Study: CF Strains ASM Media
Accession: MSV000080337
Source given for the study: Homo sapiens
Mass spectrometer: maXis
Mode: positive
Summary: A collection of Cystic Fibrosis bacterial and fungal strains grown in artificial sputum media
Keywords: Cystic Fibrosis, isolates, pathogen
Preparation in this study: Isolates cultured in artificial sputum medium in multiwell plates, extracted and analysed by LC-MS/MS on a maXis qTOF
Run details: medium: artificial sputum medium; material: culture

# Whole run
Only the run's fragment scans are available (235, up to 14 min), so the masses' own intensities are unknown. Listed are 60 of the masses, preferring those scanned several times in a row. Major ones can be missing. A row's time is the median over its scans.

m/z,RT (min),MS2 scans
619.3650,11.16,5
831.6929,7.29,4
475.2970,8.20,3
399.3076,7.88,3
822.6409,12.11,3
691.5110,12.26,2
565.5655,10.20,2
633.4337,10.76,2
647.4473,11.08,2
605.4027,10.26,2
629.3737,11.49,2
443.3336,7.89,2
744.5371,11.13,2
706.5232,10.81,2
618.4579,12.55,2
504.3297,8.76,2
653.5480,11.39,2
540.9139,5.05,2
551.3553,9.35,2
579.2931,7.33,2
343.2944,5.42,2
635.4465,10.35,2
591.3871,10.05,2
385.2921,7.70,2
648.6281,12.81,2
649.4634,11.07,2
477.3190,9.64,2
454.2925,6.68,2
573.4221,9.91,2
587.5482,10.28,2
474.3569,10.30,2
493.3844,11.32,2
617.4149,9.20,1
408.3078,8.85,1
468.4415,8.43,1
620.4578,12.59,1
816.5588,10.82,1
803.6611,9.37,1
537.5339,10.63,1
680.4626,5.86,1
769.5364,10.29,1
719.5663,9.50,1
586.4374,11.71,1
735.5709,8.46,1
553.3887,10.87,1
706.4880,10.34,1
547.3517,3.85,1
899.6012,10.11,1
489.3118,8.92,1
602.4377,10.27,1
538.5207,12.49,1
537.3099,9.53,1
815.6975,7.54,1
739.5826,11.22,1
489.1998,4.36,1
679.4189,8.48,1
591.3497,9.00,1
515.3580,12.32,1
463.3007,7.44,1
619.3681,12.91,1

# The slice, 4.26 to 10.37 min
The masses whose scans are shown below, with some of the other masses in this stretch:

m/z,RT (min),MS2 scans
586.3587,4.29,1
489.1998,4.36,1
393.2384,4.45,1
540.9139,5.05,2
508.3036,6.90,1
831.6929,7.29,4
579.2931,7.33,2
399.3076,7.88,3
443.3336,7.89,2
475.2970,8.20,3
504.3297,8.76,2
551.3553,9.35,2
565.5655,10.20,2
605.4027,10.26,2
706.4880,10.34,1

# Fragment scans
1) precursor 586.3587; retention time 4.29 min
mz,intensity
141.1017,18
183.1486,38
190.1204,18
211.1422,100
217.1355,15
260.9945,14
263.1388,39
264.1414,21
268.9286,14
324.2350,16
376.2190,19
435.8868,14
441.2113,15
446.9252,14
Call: Tentative composition C31H48N5O6+.
Fragment ions: 141.1017 C7H13N2O+ | 183.1486 C10H19N2O+ | 217.1355 C13H17N2O+ | 263.1388 C14H19N2O3+ | 324.2350 C22H30NO+ | 376.2190 C15H30N5O6+ | 441.2113 C23H29N4O5+

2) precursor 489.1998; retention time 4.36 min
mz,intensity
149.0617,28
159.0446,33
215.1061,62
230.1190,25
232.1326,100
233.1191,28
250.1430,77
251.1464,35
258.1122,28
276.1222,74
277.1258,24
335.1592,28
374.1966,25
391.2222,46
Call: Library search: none. Formula: undetermined. Losses from the precursor: H3PO4 to 391.2222.

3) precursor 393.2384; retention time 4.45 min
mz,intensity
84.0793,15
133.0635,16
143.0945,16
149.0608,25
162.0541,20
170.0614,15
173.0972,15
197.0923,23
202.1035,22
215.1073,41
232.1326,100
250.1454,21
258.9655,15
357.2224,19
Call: Tentative composition C21H33N2O5+.
Candidates for C21H32N2O5 [M+H]+, with the chance of each: CCC(N)C(O)C(C)C(=O)NC(CC(C)C)C1Cc2cccc(O)c2C(=O)O1 (0.38) | other (0.62)
Fragment ions: 133.0635 C9H9O+ | 149.0608 C9H9O2+ | 162.0541 C9H8NO2+ | 170.0614 C11H8NO+ | 173.0972 C12H13O+ | 197.0923 C9H13N2O3+ | 215.1073 C14H15O2+ | 232.1326 C14H18NO2+ | 250.1454 C14H20NO3+

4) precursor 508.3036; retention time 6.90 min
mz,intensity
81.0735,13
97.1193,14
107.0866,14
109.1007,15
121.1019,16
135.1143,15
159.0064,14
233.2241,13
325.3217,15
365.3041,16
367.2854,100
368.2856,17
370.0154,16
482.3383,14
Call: Tentatively the lipid PE 19:1 (C24H46NO8P, [M+H]+).
Fragment ions: 107.0866 C8H11+ | 109.1007 C8H13+ | 121.1019 C9H13+ | 365.3041 C23H41O3+ | 367.2854 C22H39O4+

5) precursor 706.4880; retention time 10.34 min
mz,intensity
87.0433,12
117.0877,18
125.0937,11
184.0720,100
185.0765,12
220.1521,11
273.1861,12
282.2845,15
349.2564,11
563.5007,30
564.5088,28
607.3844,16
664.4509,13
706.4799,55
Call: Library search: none. Formula: undetermined. Fragments with one fitting formula: 87.0433 C4H7O2+.

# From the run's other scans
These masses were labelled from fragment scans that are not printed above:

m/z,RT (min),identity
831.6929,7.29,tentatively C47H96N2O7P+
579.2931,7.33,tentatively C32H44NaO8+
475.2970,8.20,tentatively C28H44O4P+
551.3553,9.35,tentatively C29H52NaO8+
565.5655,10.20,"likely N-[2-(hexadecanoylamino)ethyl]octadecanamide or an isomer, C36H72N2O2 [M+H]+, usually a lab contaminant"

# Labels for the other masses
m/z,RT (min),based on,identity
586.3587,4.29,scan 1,tentatively C31H48N5O6+
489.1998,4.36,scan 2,no label
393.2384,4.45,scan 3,tentatively C21H33N2O5+
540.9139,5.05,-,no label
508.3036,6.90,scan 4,"tentatively PE 19:1, C24H46NO8P [M+H]+"
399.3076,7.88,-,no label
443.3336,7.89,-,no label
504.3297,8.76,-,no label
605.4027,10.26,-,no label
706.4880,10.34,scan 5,no label